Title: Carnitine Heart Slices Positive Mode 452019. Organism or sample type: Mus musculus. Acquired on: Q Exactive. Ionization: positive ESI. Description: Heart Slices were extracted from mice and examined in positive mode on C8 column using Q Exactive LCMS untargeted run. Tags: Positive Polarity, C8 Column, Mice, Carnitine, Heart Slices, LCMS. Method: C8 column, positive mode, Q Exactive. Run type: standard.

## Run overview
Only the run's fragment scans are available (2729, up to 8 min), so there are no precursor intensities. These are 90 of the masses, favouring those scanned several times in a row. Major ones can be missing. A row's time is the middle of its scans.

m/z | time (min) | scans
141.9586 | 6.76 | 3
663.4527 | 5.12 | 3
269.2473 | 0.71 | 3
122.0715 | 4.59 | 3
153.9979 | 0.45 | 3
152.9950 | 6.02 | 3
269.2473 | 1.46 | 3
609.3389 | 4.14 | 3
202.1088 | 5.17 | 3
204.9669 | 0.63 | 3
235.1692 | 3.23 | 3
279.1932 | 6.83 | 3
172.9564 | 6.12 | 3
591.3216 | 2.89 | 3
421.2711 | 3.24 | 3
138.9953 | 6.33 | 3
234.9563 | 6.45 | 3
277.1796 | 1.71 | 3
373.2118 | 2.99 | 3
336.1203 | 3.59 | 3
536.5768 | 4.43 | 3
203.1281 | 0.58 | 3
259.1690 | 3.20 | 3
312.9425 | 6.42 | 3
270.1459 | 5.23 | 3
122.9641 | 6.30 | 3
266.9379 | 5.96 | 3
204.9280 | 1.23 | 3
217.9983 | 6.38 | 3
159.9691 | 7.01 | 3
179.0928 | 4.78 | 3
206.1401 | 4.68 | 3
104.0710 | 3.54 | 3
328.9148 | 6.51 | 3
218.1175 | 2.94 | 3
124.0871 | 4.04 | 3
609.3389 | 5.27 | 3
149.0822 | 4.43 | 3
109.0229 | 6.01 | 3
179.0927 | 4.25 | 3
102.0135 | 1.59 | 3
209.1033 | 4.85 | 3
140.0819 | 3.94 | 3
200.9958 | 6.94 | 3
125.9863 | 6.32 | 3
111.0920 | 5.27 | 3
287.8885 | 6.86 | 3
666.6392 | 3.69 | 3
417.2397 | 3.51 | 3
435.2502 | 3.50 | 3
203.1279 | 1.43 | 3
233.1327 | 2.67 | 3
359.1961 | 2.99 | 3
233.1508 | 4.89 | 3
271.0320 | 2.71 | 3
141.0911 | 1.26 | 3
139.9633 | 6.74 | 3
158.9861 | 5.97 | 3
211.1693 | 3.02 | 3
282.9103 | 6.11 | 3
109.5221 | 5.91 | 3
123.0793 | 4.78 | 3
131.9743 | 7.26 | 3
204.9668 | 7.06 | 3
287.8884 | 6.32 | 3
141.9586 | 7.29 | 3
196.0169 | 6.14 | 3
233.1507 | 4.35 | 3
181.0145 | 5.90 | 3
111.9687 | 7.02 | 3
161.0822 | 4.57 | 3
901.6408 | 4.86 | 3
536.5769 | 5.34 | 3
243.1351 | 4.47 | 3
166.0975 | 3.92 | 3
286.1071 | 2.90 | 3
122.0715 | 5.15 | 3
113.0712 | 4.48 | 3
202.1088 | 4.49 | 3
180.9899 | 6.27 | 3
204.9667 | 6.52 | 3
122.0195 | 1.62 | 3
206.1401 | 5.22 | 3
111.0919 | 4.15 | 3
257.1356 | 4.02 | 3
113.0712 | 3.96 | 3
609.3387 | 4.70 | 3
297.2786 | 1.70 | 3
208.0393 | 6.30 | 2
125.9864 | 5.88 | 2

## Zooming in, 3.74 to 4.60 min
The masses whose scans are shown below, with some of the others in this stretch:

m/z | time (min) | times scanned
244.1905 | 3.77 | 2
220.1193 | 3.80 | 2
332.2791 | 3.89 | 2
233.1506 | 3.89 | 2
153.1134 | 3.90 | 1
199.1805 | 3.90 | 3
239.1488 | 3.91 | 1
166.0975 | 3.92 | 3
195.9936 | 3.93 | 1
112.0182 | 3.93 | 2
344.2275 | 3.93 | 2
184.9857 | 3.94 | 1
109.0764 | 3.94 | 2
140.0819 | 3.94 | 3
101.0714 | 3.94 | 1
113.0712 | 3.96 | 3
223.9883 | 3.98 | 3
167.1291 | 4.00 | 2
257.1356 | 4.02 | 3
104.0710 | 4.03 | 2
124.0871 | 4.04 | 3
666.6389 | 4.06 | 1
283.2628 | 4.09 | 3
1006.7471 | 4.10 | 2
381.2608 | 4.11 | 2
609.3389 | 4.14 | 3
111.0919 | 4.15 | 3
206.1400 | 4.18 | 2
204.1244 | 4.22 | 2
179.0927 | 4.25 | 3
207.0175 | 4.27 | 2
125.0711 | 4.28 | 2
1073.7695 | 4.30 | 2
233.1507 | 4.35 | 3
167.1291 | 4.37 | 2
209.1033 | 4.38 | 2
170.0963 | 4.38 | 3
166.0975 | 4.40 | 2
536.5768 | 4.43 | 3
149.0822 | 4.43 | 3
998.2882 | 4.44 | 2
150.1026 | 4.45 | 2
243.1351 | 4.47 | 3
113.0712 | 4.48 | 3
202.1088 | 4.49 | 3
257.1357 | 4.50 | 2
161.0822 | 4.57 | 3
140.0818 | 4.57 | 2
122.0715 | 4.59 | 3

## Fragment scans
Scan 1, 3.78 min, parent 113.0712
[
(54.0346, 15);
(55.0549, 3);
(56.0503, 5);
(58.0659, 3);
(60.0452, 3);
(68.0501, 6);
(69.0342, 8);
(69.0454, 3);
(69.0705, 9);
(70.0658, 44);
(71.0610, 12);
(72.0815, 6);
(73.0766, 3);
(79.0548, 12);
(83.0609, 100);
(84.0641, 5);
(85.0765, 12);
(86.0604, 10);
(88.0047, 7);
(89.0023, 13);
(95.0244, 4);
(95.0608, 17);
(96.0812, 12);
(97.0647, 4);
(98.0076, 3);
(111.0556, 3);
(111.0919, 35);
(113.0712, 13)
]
Ion C5H9N2O+, likely [M+H]+ of C5H8N2O; structure open. Confidence 0.74.
Possible structures for C5H8N2O [M+H]+ (probability):
- 2H-pyrimidin-1-ylmethanol, OCN1C=CC=NC1, p=0.05
- 3-(2-oxoethylamino)propanenitrile, N#CCCNCC=O, p=0.05
- something else, p=0.90
Peak formulas, by exact mass:
- 54.0346: C3H4N+ loss of C2H5NO
- 56.0503: C3H6N+ loss of C2H3NO
- 68.0501: C4H6N+ loss of CH3NO
- 69.0342: C4H5O+ loss of CH4N2
- 70.0658: C4H8N+ loss of HNCO
- 71.0610: C3H7N2+ loss of C2H2O
- 83.0609: C4H7N2+ loss of CH2O
- 85.0765: C4H9N2+ loss of CO
- 86.0604: C4H8NO+ loss of HCN
- 95.0608: C5H7N2+ loss of H2O
- 113.0712: C5H9N2O+ (precursor)

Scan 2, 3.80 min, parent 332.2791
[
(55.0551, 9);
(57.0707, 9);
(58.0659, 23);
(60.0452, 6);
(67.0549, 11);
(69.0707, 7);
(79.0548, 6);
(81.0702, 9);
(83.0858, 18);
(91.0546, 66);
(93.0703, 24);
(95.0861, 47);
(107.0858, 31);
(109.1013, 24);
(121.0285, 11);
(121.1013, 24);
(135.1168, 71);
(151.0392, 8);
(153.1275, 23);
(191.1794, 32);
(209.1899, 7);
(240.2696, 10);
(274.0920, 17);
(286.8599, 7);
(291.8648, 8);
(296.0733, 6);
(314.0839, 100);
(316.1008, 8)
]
The ion is C18H38NO4+. Confidence 0.91.
Peak formulas, by exact mass:
- 55.0551: C4H7+
- 57.0707: C4H9+
- 67.0549: C5H7+
- 69.0707: C5H9+
- 79.0548: C6H7+
- 81.0702: C6H9+
- 83.0858: C6H11+
- 91.0546: C7H7+
- 93.0703: C7H9+
- 95.0861: C7H11+
- 107.0858: C8H11+
- 109.1013: C8H13+
- 121.1013: C9H13+
- 135.1168: C10H15+
- 153.1275: C10H17O+
- 240.2696: C16H34N+ loss of C2H4O4

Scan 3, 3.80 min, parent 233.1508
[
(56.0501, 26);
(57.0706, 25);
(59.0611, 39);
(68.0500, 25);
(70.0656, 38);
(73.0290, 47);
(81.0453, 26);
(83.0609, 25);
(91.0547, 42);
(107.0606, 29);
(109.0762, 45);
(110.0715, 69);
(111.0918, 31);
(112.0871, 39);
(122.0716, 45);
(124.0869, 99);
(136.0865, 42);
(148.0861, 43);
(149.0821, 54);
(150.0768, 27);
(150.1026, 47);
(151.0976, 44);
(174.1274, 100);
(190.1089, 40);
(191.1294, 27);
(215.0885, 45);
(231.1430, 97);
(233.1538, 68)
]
By mass alone: 174.1274 C12H16N+, 151.0976 C7H11N4+, 150.1026 C8H12N3+, 149.0821 C7H9N4+, 136.0865 C7H10N3+, 124.0869 C6H10N3+, 122.0716 C6H8N3+, 112.0871 C5H10N3+, 111.0918 C6H11N2+, 110.0715 C5H8N3+, 83.0609 C4H7N2+, 70.0656 C4H8N+, 68.0500 C4H6N+. Often a marker: 110.0715 (histidine immonium), 70.0656 (proline immonium); isomers are possible. No confident formula. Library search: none.

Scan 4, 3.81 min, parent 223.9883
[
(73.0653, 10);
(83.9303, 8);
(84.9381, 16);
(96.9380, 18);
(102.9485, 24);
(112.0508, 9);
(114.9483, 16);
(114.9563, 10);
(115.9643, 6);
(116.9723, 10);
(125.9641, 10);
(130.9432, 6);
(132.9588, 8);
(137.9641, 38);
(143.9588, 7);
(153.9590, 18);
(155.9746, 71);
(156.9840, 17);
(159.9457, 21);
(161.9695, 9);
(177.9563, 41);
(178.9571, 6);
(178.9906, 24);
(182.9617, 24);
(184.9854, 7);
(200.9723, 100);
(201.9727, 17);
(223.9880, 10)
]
Reads as inorganic or metal-containing ion. Confidence 0.80.

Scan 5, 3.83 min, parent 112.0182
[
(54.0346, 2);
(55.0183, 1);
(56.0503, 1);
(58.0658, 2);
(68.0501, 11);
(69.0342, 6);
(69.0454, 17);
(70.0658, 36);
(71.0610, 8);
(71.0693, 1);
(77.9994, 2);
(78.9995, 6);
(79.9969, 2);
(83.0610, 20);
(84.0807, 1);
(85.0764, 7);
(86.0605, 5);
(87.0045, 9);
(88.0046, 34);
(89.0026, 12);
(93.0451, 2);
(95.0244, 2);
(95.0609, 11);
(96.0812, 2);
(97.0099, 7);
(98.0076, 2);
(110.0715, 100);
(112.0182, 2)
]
No confident formula. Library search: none.

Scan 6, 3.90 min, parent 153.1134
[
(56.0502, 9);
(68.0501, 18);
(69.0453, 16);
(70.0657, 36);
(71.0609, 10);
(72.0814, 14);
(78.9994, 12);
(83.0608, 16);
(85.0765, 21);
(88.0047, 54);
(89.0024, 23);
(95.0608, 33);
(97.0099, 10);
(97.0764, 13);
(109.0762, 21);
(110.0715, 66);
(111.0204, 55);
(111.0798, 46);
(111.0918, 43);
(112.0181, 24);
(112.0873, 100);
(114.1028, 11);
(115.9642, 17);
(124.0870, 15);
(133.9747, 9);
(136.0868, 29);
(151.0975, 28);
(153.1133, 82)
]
Ion formula probably C7H13N4+. Confidence 0.83.
Peak formulas, by exact mass:
- 56.0502: C3H6N+ loss of C4H7N3
- 68.0501: C4H6N+ loss of C3H7N3
- 69.0453: C3H5N2+ loss of C4H8N2
- 70.0657: C4H8N+ loss of C3H5N3
- 71.0609: C3H7N2+ loss of C4H6N2
- 72.0814: C4H10N+ loss of C3H3N3
- 83.0608: C4H7N2+ loss of C3H6N2
- 85.0765: C4H9N2+ loss of C3H4N2
- 95.0608: C5H7N2+ loss of C2H6N2
- 97.0764: C5H9N2+ loss of C2H4N2
- 109.0762: C6H9N2+ loss of CH4N2
- 110.0715: C5H8N3+ loss of C2H5N
- 111.0918: C6H11N2+ loss of CH2N2
- 112.0873: C5H10N3+ loss of C2H3N
- 114.1028: C5H12N3+ loss of C2HN
- 124.0870: C6H10N3+ loss of CH3N
- 136.0868: C7H10N3+ loss of NH3
- 153.1133: C7H13N4+ (precursor)

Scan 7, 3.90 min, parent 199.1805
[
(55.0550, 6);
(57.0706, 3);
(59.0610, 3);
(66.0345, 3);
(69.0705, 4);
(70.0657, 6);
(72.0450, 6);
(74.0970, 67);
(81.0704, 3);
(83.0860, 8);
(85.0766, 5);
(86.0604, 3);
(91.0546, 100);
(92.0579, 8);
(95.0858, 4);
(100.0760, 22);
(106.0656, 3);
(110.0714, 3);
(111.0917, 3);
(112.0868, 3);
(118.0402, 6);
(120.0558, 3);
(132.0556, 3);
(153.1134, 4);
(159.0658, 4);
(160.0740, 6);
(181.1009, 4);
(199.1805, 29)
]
Ion formula probably C11H23N2O+. This ion alone may not settle the call. Confidence 0.73.
Peak formulas, by exact mass:
- 55.0550: C4H7+
- 69.0705: C5H9+
- 70.0657: C4H8N+
- 72.0450: C3H6NO+
- 74.0970: C4H12N+
- 83.0860: C6H11+
- 85.0766: C4H9N2+
- 91.0546: C7H7+
- 100.0760: C5H10NO+ loss of C6H13N
- 199.1805: C11H23N2O+ (precursor)

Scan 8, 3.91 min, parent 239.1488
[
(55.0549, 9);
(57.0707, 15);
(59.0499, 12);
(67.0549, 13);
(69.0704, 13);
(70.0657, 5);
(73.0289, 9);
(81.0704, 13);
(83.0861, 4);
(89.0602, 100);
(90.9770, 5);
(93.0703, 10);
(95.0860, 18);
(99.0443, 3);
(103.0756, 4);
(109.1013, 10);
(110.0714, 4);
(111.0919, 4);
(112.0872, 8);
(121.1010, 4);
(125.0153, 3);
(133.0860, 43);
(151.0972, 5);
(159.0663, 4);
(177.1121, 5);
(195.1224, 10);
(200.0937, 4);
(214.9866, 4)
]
Likely pentaethylene glycol, OCCOCCOCCOCCOCCO (C10H22O6, [M+H]+). Confidence 0.82.
Possible structures for C10H22O6 [M+H]+ (probability):
- pentaethylene glycol, OCCOCCOCCOCCOCCO, p=0.82
- something else, p=0.18
Peak formulas, by exact mass:
- 55.0549: C4H7+
- 57.0707: C4H9+
- 59.0499: C3H7O+
- 67.0549: C5H7+
- 69.0704: C5H9+
- 73.0289: C3H5O2+
- 81.0704: C6H9+
- 83.0861: C6H11+
- 89.0602: C4H9O2+ (*CCOCCO)
- 93.0703: C7H9+
- 95.0860: C7H11+
- 109.1013: C8H13+
- 121.1010: C9H13+
- 133.0860: C6H13O3+ (*CCOCCOCCO)
- 151.0972: C6H15O4+ (*OCCOCCOCCO)
- 177.1121: C8H17O4+ (*CCOCCOCCOCCO)
- 195.1224: C8H19O5+ loss of C2H4O

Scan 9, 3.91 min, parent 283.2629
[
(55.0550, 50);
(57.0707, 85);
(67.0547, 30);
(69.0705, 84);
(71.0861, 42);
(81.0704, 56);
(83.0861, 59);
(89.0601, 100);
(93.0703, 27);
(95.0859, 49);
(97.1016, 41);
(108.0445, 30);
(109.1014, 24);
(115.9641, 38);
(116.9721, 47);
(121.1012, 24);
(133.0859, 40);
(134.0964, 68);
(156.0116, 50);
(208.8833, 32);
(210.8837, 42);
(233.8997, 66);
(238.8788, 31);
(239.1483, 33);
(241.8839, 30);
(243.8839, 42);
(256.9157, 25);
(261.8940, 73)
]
Ion C18H35O2+, likely [M+H]+ of C18H34O2; structure open. A better scan would help confirm this. Confidence 0.76.
Peak formulas, by exact mass:
- 55.0550: C4H7+
- 57.0707: C4H9+
- 67.0547: C5H7+
- 69.0705: C5H9+
- 71.0861: C5H11+
- 81.0704: C6H9+
- 83.0861: C6H11+
- 93.0703: C7H9+
- 95.0859: C7H11+
- 97.1016: C7H13+
- 109.1014: C8H13+
- 121.1012: C9H13+

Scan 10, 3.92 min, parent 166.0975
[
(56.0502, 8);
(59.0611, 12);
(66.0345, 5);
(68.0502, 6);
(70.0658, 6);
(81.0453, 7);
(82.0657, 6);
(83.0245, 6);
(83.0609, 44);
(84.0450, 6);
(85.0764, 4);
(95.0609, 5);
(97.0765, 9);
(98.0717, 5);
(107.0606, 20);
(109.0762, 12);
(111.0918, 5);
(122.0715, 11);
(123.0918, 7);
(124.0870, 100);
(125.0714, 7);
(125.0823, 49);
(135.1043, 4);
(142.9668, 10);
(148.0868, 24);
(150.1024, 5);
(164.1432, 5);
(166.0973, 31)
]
Ion C8H12N3O+, likely [M+H]+ of C8H11N3O; structure open. Confidence 0.86.
Possible structures for C8H11N3O [M+H]+ (probability):
- N-(2,5-dimethylpyrimidin-4-yl)acetamide, CC(=O)Nc1nc(C)ncc1C (in silico), p=0.09
- CC(=O)Nc1cnc(C)nc1C (in silico), p=0.04
- CC(=O)Nc1nc(C)cnc1C (in silico), p=0.04
- something else, p=0.83
Peak formulas, by exact mass:
- 56.0502: C3H6N+
- 59.0611: C2H7N2+
- 66.0345: C4H4N+
- 68.0502: C4H6N+ loss of C4H6N2O
- 70.0658: C4H8N+ loss of C4H4N2O
- 81.0453: C4H5N2+ loss of C4H7NO
- 82.0657: C5H8N+ loss of C3H4N2O
- 83.0245: C3H3N2O+ loss of C5H9N
- 83.0609: C4H7N2+ loss of C4H5NO
- 84.0450: C4H6NO+ loss of C4H6N2
- 85.0764: C4H9N2+ loss of C4H3NO
- 95.0609: C5H7N2+ loss of C3H5NO
- 97.0765: C5H9N2+ loss of C3H3NO
- 98.0717: C4H8N3+ loss of C4H4O
- 107.0606: C6H7N2+ loss of C2H5NO
- 109.0762: C6H9N2+ loss of C2H3NO
- 111.0918: C6H11N2+ loss of C2HNO
- 122.0715: C6H8N3+ loss of C2H4O
- 123.0918: C7H11N2+ loss of HNCO
- 124.0870: C6H10N3+ loss of C2H2O
- 125.0714: C6H9N2O+ loss of C2H3N
- 148.0868: C8H10N3+ loss of H2O
- 166.0973: C8H12N3O+ (precursor)

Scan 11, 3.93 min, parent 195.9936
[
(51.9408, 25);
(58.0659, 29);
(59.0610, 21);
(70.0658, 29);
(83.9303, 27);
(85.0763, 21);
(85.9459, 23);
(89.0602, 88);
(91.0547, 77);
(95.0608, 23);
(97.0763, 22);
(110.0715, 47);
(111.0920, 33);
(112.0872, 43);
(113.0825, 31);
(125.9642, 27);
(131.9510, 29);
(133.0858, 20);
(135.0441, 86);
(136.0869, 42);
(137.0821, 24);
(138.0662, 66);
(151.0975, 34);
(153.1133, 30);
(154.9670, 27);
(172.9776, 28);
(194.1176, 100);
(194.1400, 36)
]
No confident formula. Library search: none.

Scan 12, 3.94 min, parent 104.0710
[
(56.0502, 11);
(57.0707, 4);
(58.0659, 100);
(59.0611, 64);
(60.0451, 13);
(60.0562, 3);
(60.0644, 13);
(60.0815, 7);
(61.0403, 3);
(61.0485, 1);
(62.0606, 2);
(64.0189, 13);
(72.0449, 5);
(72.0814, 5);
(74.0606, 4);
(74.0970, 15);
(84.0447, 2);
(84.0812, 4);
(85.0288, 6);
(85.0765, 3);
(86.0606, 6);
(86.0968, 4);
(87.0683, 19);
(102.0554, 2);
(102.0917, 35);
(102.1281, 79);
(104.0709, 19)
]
Ion formula probably C4H10NO2+.

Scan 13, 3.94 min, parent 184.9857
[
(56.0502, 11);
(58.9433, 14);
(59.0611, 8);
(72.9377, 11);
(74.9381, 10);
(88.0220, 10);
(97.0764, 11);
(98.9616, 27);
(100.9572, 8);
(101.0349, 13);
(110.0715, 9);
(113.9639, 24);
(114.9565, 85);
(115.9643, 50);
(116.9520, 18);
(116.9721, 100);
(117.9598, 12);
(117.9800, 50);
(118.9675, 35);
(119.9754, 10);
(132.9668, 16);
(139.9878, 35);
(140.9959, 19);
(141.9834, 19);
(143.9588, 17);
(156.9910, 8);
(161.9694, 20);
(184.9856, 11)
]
Reads as inorganic or metal-containing ion. Confidence 0.80.

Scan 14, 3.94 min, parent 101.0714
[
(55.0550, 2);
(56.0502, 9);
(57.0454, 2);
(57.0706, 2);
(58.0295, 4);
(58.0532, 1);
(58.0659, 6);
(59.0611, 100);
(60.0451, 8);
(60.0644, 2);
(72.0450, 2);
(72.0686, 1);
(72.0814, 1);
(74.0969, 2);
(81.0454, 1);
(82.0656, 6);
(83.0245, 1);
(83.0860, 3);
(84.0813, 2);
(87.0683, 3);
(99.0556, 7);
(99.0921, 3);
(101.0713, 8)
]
Ion C4H9N2O+, likely [M+H]+ of C4H8N2O; structure open. Confidence 0.82.
Peak formulas, by exact mass:
- 56.0502: C3H6N+ loss of CH3NO
- 58.0659: C3H8N+ loss of HNCO
- 59.0611: C2H7N2+ loss of C2H2O
- 60.0451: C2H6NO+ loss of C2H3N
- 101.0713: C4H9N2O+ (precursor)

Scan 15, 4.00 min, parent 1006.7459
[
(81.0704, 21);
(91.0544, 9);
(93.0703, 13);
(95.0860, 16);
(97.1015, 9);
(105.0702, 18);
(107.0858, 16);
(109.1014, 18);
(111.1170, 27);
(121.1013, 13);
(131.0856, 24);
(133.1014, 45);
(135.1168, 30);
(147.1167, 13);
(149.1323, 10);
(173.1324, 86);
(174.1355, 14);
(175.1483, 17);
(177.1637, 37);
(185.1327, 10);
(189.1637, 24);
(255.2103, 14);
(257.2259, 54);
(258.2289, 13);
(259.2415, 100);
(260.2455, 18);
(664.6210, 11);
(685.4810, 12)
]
By mass alone: 173.1324 C13H17+, 149.1323 C11H17+, 147.1167 C11H15+, 135.1168 C10H15+, 133.1014 C10H13+, 131.0856 C10H11+, 121.1013 C9H13+, 111.1170 C8H15+, 109.1014 C8H13+, 107.0858 C8H11+, 105.0702 C8H9+, 97.1015 C7H13+, 95.0860 C7H11+, 93.0703 C7H9+, 91.0544 C7H7+, 81.0704 C6H9+. No confident formula. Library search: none.

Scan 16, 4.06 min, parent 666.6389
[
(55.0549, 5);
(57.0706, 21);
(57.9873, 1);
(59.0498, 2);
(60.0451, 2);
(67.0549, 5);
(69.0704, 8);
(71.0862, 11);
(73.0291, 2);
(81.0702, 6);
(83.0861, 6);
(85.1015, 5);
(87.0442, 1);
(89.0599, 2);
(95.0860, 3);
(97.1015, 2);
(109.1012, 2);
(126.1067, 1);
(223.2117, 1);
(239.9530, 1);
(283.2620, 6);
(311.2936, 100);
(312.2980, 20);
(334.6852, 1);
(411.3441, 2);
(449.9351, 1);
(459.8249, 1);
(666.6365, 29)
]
[M]+ of C42H84NO4; a weak lead is dimethylbis[2-(octadecanoyloxy)ethyl]azanium, CCCCCCCCCCCCCCCCCC(=O)OCC[N+](C)(C)CCOC(=O)CCCCCCCCCCCCCCCCC or something close to it. Confidence 0.57. Likely class: Fatty Acyls.
Peak formulas, by exact mass:
- 55.0549: C4H7+
- 57.0706: C4H9+
- 67.0549: C5H7+
- 69.0704: C5H9+
- 71.0862: C5H11+
- 81.0702: C6H9+
- 83.0861: C6H11+
- 85.1015: C6H13+
- 311.2936: C20H39O2+
- 666.6365: C42H84NO4+ (precursor)

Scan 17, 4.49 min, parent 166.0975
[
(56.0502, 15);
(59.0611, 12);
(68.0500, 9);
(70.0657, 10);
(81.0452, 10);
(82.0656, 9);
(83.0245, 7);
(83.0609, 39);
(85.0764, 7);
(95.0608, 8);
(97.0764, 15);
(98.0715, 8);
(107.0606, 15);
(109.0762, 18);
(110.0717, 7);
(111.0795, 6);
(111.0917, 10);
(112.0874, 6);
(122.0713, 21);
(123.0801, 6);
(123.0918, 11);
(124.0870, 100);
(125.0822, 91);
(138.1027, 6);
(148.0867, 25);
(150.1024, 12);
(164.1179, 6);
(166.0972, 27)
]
Ion C8H12N3O+, likely [M+H]+ of C8H11N3O; structure open. Confidence 0.85.
Possible structures for C8H11N3O [M+H]+ (probability):
- N-(2,5-dimethylpyrimidin-4-yl)acetamide, CC(=O)Nc1nc(C)ncc1C (in silico), p=0.09
- CC(=O)Nc1cnc(C)nc1C (in silico), p=0.04
- CC(=O)Nc1nc(C)cnc1C (in silico), p=0.04
- something else, p=0.83
Peak formulas, by exact mass:
- 56.0502: C3H6N+
- 59.0611: C2H7N2+
- 68.0500: C4H6N+ loss of C4H6N2O
- 70.0657: C4H8N+ loss of C4H4N2O
- 81.0452: C4H5N2+ loss of C4H7NO
- 82.0656: C5H8N+ loss of C3H4N2O
- 83.0245: C3H3N2O+ loss of C5H9N
- 83.0609: C4H7N2+ loss of C4H5NO
- 85.0764: C4H9N2+ loss of C4H3NO
- 95.0608: C5H7N2+ loss of C3H5NO
- 97.0764: C5H9N2+ loss of C3H3NO
- 98.0715: C4H8N3+ loss of C4H4O
- 107.0606: C6H7N2+ loss of C2H5NO
- 109.0762: C6H9N2+ loss of C2H3NO
- 110.0717: C5H8N3+ loss of C3H4O
- 111.0917: C6H11N2+ loss of C2HNO
- 112.0874: C5H10N3+ loss of C3H2O
- 122.0713: C6H8N3+ loss of C2H4O
- 123.0918: C7H11N2+ loss of HNCO
- 124.0870: C6H10N3+ loss of C2H2O
- 138.1027: C7H12N3+ loss of CO
- 148.0867: C8H10N3+ loss of H2O
- 166.0972: C8H12N3O+ (precursor)

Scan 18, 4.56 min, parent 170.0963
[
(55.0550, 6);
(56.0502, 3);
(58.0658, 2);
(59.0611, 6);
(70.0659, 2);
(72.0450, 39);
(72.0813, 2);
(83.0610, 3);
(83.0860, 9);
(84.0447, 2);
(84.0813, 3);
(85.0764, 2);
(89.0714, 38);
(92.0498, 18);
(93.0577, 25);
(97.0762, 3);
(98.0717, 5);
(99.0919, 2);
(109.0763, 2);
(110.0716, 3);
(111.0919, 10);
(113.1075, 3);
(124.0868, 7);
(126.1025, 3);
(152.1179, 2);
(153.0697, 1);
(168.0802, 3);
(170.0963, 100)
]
The ion is C12H12N+.

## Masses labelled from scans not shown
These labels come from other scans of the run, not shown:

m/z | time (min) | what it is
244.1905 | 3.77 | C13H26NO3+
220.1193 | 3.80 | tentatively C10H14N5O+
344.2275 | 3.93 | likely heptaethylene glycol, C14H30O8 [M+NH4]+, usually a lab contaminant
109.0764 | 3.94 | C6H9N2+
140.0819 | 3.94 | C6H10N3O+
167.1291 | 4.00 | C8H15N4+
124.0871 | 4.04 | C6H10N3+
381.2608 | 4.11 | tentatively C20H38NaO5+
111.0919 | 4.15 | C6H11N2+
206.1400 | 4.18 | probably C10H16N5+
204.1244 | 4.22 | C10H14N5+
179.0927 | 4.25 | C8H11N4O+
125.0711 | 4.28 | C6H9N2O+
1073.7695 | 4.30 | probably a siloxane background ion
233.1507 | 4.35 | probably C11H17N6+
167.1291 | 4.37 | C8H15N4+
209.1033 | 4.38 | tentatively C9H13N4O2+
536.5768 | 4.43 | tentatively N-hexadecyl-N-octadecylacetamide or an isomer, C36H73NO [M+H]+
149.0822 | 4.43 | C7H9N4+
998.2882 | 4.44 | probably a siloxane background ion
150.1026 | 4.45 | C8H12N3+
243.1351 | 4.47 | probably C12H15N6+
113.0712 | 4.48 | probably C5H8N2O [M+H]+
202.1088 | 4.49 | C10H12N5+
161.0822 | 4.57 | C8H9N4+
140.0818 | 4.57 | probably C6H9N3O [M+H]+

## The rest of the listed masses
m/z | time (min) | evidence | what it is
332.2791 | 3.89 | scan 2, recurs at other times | C18H38NO4+ (perhaps background, or a peak's tail)
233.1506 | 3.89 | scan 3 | not assigned
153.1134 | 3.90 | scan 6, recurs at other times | tentatively C7H13N4+ (perhaps background, or a peak's tail)
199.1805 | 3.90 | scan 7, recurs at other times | tentatively C11H23N2O+ (perhaps background, or a peak's tail)
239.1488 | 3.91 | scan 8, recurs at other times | likely pentaethylene glycol, C10H22O6 [M+H]+, usually a lab contaminant (perhaps background, or a peak's tail)
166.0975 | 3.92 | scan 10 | probably C8H11N3O [M+H]+
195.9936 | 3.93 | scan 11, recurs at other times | not assigned (perhaps background, or a peak's tail)
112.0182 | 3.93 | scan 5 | not assigned
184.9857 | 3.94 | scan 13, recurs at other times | probably an inorganic or metal-containing ion (perhaps background, or a peak's tail)
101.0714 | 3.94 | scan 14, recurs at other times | probably C4H8N2O [M+H]+ (perhaps background, or a peak's tail)
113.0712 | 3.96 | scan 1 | probably C5H8N2O [M+H]+
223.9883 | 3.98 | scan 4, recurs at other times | probably an inorganic or metal-containing ion (perhaps background, or a peak's tail)
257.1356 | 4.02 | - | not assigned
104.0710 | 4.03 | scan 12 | tentatively C4H10NO2+
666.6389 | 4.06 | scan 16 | tentatively dimethylbis[2-(octadecanoyloxy)ethyl]azanium or an isomer, C42H84NO4 [M]+, usually a lab contaminant
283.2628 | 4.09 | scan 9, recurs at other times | probably C18H34O2 [M+H]+ (perhaps background, or a peak's tail)
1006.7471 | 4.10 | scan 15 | not assigned
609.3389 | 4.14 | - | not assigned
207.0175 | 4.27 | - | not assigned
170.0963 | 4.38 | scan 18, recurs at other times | probably C12H12N+ (perhaps background, or a peak's tail)
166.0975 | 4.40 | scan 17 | probably C8H11N3O [M+H]+
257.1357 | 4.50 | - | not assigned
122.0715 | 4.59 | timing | probably [M+H-H2O]+ of the molecule that gives 140.0818 (C6H9N3O)

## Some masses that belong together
- At 4.57 min, 2 masses probably come from one molecule, C6H9N3O: 140.0818 [M+H]+ and 122.0715 [M+H-H2O]+.